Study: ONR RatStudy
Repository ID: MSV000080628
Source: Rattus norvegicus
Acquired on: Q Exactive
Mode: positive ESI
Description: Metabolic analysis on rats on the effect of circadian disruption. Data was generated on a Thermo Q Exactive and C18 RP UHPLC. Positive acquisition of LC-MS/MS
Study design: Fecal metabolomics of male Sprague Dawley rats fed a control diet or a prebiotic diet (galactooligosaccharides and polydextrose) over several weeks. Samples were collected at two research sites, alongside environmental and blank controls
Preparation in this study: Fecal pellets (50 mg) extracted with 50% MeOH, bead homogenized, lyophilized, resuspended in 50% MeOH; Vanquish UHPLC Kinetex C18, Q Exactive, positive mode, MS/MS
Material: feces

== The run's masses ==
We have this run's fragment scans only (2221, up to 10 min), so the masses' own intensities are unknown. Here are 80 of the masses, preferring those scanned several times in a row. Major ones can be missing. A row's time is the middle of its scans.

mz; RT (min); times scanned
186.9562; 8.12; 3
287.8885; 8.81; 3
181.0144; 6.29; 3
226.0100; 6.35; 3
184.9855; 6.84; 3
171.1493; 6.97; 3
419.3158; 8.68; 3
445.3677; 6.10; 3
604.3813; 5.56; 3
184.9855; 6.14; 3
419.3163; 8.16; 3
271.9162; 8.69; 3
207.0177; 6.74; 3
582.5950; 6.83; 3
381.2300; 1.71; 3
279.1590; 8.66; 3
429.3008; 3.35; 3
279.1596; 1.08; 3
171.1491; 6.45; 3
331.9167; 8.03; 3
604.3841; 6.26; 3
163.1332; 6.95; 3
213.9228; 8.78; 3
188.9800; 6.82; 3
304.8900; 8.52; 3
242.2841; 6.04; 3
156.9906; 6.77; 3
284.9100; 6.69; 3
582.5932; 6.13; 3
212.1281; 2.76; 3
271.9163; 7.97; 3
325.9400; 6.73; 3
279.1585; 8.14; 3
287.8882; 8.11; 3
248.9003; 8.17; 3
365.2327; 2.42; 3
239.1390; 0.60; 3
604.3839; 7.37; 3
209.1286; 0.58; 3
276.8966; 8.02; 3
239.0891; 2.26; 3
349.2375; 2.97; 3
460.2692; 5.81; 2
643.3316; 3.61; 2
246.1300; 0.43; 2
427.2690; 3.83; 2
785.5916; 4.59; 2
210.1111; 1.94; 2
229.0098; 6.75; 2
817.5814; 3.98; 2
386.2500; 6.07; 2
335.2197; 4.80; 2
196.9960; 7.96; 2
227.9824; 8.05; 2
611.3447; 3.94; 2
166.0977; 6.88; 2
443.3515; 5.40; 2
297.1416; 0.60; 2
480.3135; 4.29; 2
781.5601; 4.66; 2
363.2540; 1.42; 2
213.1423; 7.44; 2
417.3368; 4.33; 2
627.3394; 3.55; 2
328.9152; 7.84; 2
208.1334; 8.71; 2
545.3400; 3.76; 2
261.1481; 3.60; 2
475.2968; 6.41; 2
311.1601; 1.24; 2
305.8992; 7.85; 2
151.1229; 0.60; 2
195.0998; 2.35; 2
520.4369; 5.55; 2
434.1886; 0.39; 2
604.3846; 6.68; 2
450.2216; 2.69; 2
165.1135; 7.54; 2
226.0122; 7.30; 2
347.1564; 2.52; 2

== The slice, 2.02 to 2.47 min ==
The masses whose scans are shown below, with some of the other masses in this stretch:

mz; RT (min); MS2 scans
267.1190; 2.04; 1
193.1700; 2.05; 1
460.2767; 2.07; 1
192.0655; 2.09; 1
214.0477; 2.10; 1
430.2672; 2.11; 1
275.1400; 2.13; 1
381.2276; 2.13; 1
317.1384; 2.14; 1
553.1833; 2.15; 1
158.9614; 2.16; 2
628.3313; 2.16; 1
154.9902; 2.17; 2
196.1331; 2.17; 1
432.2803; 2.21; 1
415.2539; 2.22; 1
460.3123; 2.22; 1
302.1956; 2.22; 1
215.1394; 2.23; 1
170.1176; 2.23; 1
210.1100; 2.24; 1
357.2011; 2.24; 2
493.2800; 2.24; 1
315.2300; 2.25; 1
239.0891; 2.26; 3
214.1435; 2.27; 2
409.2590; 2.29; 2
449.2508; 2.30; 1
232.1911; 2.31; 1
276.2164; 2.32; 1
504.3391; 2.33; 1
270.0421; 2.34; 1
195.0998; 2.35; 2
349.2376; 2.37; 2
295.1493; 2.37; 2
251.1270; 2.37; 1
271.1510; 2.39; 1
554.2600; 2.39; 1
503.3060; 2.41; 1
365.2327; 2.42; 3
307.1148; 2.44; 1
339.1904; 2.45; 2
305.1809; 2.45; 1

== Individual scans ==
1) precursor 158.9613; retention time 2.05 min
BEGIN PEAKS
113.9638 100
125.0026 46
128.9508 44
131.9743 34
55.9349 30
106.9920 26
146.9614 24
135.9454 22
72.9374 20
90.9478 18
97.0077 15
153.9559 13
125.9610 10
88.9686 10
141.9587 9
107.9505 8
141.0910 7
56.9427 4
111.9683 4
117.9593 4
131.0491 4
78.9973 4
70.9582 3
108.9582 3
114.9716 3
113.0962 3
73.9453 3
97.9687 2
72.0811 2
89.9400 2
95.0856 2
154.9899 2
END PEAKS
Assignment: Likely salt cluster ion.

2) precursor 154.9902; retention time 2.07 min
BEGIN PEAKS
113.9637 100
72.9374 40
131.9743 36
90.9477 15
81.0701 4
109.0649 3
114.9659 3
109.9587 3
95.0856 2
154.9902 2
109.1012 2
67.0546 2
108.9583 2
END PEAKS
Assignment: Likely inorganic or metal-containing ion.

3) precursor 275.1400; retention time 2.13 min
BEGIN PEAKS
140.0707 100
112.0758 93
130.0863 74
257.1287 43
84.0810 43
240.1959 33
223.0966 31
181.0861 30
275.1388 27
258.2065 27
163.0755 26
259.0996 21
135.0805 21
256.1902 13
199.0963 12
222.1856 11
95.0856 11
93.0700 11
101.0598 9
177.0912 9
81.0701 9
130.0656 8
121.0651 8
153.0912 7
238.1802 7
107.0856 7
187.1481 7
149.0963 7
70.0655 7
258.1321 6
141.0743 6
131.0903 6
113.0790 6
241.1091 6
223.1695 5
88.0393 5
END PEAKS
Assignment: Mass differences fit H2O to 257.1287. Formula candidates: C15H19N2O3+, score 0.69. Top candidate: [M+H]+ of C15H18N2O3. If C15H19N2O3+: peaks explained: 257.1287 C15H17N2O2+, 187.1481 C14H19+, 181.0861 C10H13O3+, 177.0912 C11H13O2+, 163.0755 C10H11O2+, 153.0912 C9H13O2+, 149.0963 C10H13O+, 140.0707 C7H10NO2+, 135.0805 C9H11O+, 130.0863 C6H12NO2+, 130.0656 C9H8N+, 121.0651 C8H9O+, 112.0758 C6H10NO+, 107.0856 C8H11+, 101.0598 C5H9O2+, 95.0856 C7H11+, 93.0700 C7H9+, 88.0393 C3H6NO2+, 84.0810 C5H10N+, 81.0701 C6H9+, 70.0655 C4H8N+. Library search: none.

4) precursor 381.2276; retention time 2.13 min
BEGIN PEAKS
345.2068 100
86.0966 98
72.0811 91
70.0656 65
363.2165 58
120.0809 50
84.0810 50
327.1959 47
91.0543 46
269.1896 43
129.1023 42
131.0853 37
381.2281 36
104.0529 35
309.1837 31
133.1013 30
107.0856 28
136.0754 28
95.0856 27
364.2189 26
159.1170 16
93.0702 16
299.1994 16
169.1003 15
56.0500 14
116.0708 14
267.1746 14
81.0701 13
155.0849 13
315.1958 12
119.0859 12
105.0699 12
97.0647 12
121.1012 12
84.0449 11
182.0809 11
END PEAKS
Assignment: Mass differences fit H2O to 363.2165, 2 H2O to 345.2068. Formula candidates: C22H29N4O2+, score 0.58. Top candidate: [M+H]+ of C22H28N4O2. If C22H29N4O2+: fragment formulas: 363.2165 C22H27N4O+, 345.2068 C22H25N4+, 299.1994 C20H27O2+, 269.1896 C19H25O+, 267.1746 C19H23O+, 169.1003 C13H13+, 159.1170 C12H15+, 155.0849 C12H11+, 136.0754 C8H10NO+, 133.1013 C10H13+, 131.0853 C10H11+, 129.1023 C6H13N2O+, 120.0809 C8H10N+, 119.0859 C9H11+, 116.0708 C5H10NO2+, 107.0856 C8H11+, 105.0699 C8H9+, 97.0647 C6H9O+, 95.0856 C7H11+, 93.0702 C7H9+, 91.0543 C7H7+, 86.0966 C5H12N+, 84.0810 C5H10N+, 84.0449 C4H6NO+, 81.0701 C6H9+, 72.0811 C4H10N+, 70.0656 C4H8N+, 56.0500 C3H6N+. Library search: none.

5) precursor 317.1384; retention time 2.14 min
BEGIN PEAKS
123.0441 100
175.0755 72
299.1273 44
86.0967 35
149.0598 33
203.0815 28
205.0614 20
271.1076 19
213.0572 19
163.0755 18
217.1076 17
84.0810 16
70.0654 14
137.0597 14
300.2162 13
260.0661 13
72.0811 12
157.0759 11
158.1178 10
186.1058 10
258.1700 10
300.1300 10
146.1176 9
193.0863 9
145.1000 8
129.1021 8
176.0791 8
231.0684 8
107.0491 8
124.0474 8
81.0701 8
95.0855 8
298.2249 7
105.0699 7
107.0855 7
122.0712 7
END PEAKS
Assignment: Mass differences fit H2O to 299.1273. Small ions: 157.0759 C10H9N2+, 107.0855 C8H11+, 105.0699 C8H9+, 95.0855 C7H11+, 86.0967 C5H12N+, 84.0810 C5H10N+, 81.0701 C6H9+, 72.0811 C4H10N+, 70.0654 C4H8N+. Often a marker: 86.0967 (leucine or isoleucine immonium), 84.0810 (lysine or pipecolate immonium); isomers are possible. No formula scored well. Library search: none.

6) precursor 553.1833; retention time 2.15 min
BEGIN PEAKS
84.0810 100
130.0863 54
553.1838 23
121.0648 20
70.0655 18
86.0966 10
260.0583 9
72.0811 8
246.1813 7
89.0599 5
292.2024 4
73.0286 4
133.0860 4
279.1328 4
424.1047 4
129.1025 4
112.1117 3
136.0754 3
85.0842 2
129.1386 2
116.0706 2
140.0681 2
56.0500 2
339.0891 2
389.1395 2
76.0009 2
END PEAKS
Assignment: Small ions: 86.0966 C5H12N+, 84.0810 C5H10N+, 72.0811 C4H10N+, 70.0655 C4H8N+. Often a marker: 84.0810 (lysine or pipecolate immonium), 70.0655 (proline immonium); isomers are possible. No formula scored well. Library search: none.

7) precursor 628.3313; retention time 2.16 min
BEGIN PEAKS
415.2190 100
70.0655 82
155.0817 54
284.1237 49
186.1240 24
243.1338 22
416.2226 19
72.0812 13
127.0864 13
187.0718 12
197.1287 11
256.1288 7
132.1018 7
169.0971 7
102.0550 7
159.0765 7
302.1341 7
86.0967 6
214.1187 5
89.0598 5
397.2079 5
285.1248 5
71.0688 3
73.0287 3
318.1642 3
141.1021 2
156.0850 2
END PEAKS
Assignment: C27H46N7O10+; most likely C27H45N7O10 as [M+H]+. No structure assigned. Likely class: Carboxylic acids and derivatives.
Fragment ions: 70.0655 C4H8N+ | 72.0812 C4H10N+ | 86.0967 C5H12N+ | 89.0598 C4H9O2+ | 102.0550 C4H8NO2+ | 127.0864 C6H11N2O+ | 132.1018 C6H14NO2+ | 155.0817 C7H11N2O2+ | 159.0765 C6H11N2O3+ | 169.0971 C8H13N2O2+ | 186.1240 C8H16N3O2+ | 197.1287 C10H17N2O2+ | 214.1187 C9H16N3O3+ | 415.2190 C18H31N4O7+

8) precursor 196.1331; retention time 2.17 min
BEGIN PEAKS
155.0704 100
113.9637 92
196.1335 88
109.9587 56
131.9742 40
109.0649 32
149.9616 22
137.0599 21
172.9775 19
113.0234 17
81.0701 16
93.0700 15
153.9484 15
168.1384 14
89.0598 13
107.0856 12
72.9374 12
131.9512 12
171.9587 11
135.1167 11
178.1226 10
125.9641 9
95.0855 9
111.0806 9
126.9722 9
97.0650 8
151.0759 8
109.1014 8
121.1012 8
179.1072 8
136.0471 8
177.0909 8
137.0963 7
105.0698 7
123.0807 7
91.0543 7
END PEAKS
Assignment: The ion is C11H18NO2+. Some main peaks are unassigned, so the spectrum may be mixed.

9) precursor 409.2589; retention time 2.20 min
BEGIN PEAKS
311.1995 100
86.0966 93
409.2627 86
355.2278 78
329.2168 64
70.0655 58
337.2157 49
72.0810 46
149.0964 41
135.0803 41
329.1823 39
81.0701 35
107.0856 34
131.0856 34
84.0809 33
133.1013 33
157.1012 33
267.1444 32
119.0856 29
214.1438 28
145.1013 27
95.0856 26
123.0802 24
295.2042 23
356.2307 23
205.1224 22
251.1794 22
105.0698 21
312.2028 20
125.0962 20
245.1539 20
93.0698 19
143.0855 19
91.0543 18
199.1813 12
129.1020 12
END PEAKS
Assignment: Mass differences fit 3 H2O to 355.2278. Small ions: 157.1012 C12H13+, 145.1013 C11H13+, 143.0855 C11H11+, 133.1013 C10H13+, 131.0856 C10H11+, 119.0856 C9H11+, 107.0856 C8H11+, 105.0698 C8H9+, 95.0856 C7H11+, 93.0698 C7H9+, 91.0543 C7H7+, 86.0966 C5H12N+, 84.0809 C5H10N+, 81.0701 C6H9+, 72.0810 C4H10N+, 70.0655 C4H8N+. Often a marker: 91.0543 (benzyl or tropylium), 86.0966 (leucine or isoleucine immonium), 84.0809 (lysine or pipecolate immonium); isomers are possible. Formula candidates: C24H33N4O2+, score 0.10. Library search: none.

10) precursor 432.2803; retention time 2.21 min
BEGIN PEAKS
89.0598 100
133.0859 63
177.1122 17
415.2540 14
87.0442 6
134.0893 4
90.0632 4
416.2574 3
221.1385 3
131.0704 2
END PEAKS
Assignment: [M+NH4]+ of C18H38O10, probably Nonaethylene glycol, OCCOCCOCCOCCOCCOCCOCCOCCOCCO. Likely class: Organooxygen compounds.
Structure candidates for C18H38O10 [M+NH4]+, most likely first: 0.88 Nonaethylene glycol, OCCOCCOCCOCCOCCOCCOCCOCCOCCO | 0.12 something else
Fragment ions: 87.0442 C4H7O2+ | 89.0598 C4H9O2+ (*CCOCCO) | 133.0859 C6H13O3+ (*CCOCCOCCO) | 177.1122 C8H17O4+ (*CCOCCOCCOCCO) | 415.2540 C18H39O10+ (NH3 lost)

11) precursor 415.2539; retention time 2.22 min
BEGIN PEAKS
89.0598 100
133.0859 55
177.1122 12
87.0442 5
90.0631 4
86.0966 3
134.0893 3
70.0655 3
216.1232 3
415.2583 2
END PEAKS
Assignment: Elutes with scan 10, and together they fit one molecule, C18H38O10, as [M+NH4]+ there and [M+H]+ here. C18H38O10, [M+H]+: Nonaethylene glycol or an isomer (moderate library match). OCCOCCOCCOCCOCCOCCOCCOCCOCCO. (Organooxygen compounds).
Fragment ions: 87.0442 C4H7O2+ | 89.0598 C4H9O2+ | 133.0859 C6H13O3+ | 177.1122 C8H17O4+ | 415.2583 C18H39O10+ precursor

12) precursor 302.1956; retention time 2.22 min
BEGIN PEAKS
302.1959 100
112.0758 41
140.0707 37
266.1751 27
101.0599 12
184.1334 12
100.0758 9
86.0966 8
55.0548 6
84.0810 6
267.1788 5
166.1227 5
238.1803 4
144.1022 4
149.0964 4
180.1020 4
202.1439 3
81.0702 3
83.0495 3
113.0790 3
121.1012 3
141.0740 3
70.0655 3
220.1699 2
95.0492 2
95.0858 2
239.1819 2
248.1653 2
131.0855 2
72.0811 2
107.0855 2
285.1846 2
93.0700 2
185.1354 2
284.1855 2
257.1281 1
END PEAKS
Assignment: C15H28NO5+; most likely C15H27NO5 as [M+H]+. No structure assigned.
Fragment ions: 55.0548 C4H7+ | 70.0655 C4H8N+ | 72.0811 C4H10N+ | 81.0702 C6H9+ | 83.0495 C5H7O+ | 84.0810 C5H10N+ | 86.0966 C5H12N+ | 95.0492 C6H7O+ | 95.0858 C7H11+ | 100.0758 C5H10NO+ | 101.0599 C5H9O2+ | 107.0855 C8H11+ (C7H17NO5 lost) | 112.0758 C6H10NO+ (C9H18O4 lost) | 131.0855 C10H11+ | 140.0707 C7H10NO2+ (C8H18O3 lost) | 144.1022 C7H14NO2+ (C8H14O3 lost) | 149.0964 C10H13O+ | 166.1227 C10H16NO+ (C5H12O4 lost) | 184.1334 C10H18NO2+ (C5H10O3 lost) | 202.1439 C10H20NO3+ (C5H8O2 lost) | 220.1699 C14H22NO+ | 238.1803 C14H24NO2+ (CH2O2 + H2O lost) | 248.1653 C15H22NO2+ (3 H2O lost) | 266.1751 C15H24NO3+ (2 H2O lost) | 302.1959 C15H28NO5+ precursor

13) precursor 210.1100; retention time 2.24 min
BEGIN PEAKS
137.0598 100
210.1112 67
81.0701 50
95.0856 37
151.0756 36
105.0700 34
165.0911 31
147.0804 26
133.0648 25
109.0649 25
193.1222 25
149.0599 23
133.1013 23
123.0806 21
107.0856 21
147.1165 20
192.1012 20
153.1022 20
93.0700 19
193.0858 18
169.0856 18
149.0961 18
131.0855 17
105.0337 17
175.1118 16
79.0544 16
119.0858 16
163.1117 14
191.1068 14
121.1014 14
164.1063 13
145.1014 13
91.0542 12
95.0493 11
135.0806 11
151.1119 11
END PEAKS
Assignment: C9H17NNaO3+; most likely C9H17NO3 as [M+Na]+. No structure assigned. Another ion of the same compound would help confirm this.
Fragment ions: 79.0544 C6H7+ | 81.0701 C6H9+ (C3H8NNaO3 lost) | 91.0542 C7H7+ | 93.0700 C7H9+ | 95.0493 C6H7O+ | 95.0856 C7H11+ (C2H6NNaO3 lost) | 105.0337 C7H5O+ | 105.0700 C8H9+ | 107.0856 C8H11+ | 109.0649 C7H9O+ | 119.0858 C9H11+ | 123.0806 C8H11O+ | 133.0648 C9H9O+ | 135.0806 C9H11O+ | 137.0598 C8H9O2+ | 151.0756 C9H11O2+ | 169.0856 C9H13O3+ | 210.1112 C9H17NNaO3+ precursor

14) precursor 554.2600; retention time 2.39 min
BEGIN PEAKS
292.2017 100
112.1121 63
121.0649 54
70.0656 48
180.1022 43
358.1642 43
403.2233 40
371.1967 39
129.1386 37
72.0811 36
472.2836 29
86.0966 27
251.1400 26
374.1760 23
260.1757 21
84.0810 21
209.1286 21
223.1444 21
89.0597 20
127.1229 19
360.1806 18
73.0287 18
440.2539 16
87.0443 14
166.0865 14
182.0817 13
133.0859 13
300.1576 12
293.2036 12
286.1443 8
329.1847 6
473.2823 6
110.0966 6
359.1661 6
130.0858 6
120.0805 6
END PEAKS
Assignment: Small ions: 129.1386 C7H17N2+, 127.1229 C7H15N2+, 120.0805 C8H10N+, 112.1121 C7H14N+, 110.0966 C7H12N+, 89.0597 C4H9O2+, 87.0443 C4H7O2+, 86.0966 C5H12N+, 84.0810 C5H10N+, 73.0287 C3H5O2+, 72.0811 C4H10N+, 70.0656 C4H8N+. Often a marker: 89.0597 (polyethylene glycol unit), 86.0966 (leucine or isoleucine immonium), 84.0810 (lysine or pipecolate immonium); isomers are possible. No formula scored well. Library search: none.

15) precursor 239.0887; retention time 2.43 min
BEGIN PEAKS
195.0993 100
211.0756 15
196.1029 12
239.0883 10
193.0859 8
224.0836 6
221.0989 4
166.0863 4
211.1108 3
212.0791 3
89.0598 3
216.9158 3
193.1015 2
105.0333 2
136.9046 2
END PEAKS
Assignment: C10H16NaO5+; most likely C10H16O5 as [M+Na]+. No structure assigned. This scan alone may not settle the call.
Fragment ions: 195.0993 C9H16NaO3+ (CO2 lost) | 239.0883 C10H16NaO5+ precursor

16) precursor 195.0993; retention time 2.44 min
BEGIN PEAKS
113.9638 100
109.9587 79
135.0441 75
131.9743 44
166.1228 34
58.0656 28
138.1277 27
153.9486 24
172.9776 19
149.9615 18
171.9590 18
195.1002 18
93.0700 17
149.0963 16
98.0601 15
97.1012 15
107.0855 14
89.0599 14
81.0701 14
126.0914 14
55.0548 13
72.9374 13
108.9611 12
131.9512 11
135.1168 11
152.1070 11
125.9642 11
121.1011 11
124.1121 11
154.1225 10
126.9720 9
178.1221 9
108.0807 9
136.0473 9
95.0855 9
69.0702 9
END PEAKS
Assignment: Ion formula probably C9H16NaO3+. May be an in-source fragment. Some main peaks are unassigned, so the spectrum may be mixed.

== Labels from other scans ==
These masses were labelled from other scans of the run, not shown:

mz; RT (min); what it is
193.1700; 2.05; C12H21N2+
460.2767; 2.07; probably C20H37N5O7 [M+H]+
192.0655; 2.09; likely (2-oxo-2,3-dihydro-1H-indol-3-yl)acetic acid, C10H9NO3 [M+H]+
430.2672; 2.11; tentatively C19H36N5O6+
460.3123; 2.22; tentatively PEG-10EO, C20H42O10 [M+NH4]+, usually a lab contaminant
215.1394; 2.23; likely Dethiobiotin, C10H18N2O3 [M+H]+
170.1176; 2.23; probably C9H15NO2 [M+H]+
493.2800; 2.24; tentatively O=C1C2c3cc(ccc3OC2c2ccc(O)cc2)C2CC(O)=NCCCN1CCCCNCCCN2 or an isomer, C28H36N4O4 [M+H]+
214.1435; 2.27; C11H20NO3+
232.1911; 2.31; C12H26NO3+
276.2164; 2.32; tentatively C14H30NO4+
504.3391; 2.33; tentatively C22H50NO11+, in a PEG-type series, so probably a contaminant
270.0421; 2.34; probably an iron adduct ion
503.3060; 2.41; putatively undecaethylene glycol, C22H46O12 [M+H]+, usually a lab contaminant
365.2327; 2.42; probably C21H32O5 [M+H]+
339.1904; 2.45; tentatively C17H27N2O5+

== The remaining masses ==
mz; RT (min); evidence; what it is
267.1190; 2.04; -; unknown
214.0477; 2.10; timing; probably [M+Na]+ of the molecule that gives 192.0655 (likely (2-oxo-2,3-dihydro-1H-indol-3-yl)acetic acid)
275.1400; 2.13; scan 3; unknown
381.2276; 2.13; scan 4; unknown
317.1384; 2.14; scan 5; unknown
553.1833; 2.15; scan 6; unknown
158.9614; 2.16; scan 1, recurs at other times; probably a salt cluster ion (perhaps background, or a peak's tail)
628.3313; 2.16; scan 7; probably C27H45N7O10 [M+H]+
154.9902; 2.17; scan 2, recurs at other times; probably an inorganic or metal-containing ion (perhaps background, or a peak's tail)
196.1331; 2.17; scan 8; probably C11H18NO2+ (the spectrum may be mixed)
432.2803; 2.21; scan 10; likely Nonaethylene glycol, C18H38O10 [M+NH4]+, usually a lab contaminant
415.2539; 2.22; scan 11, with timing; probably [M+H]+ of the molecule that gives 432.2803 (likely Nonaethylene glycol), usually a lab contaminant
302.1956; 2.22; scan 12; probably C15H27NO5 [M+H]+
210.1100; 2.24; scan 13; probably C9H17NO3 [M+Na]+
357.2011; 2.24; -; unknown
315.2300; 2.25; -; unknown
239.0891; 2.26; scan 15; probably C10H16O5 [M+Na]+
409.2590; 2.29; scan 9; unknown
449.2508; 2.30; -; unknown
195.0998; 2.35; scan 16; tentatively C9H16NaO3+ (the spectrum may be mixed)
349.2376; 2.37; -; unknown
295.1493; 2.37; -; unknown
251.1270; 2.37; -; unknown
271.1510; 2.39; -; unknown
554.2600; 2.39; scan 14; unknown
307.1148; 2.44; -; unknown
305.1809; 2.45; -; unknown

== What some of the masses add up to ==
- At 2.09 min, 2 masses probably come from one molecule, likely (2-oxo-2,3-dihydro-1H-indol-3-yl)acetic acid (C10H9NO3): 192.0655 [M+H]+ and 214.0477 [M+Na]+.
- At 2.21 min, 2 masses probably come from one molecule, likely Nonaethylene glycol (C18H38O10), usually a lab contaminant: 432.2803 [M+NH4]+ and 415.2539 [M+H]+.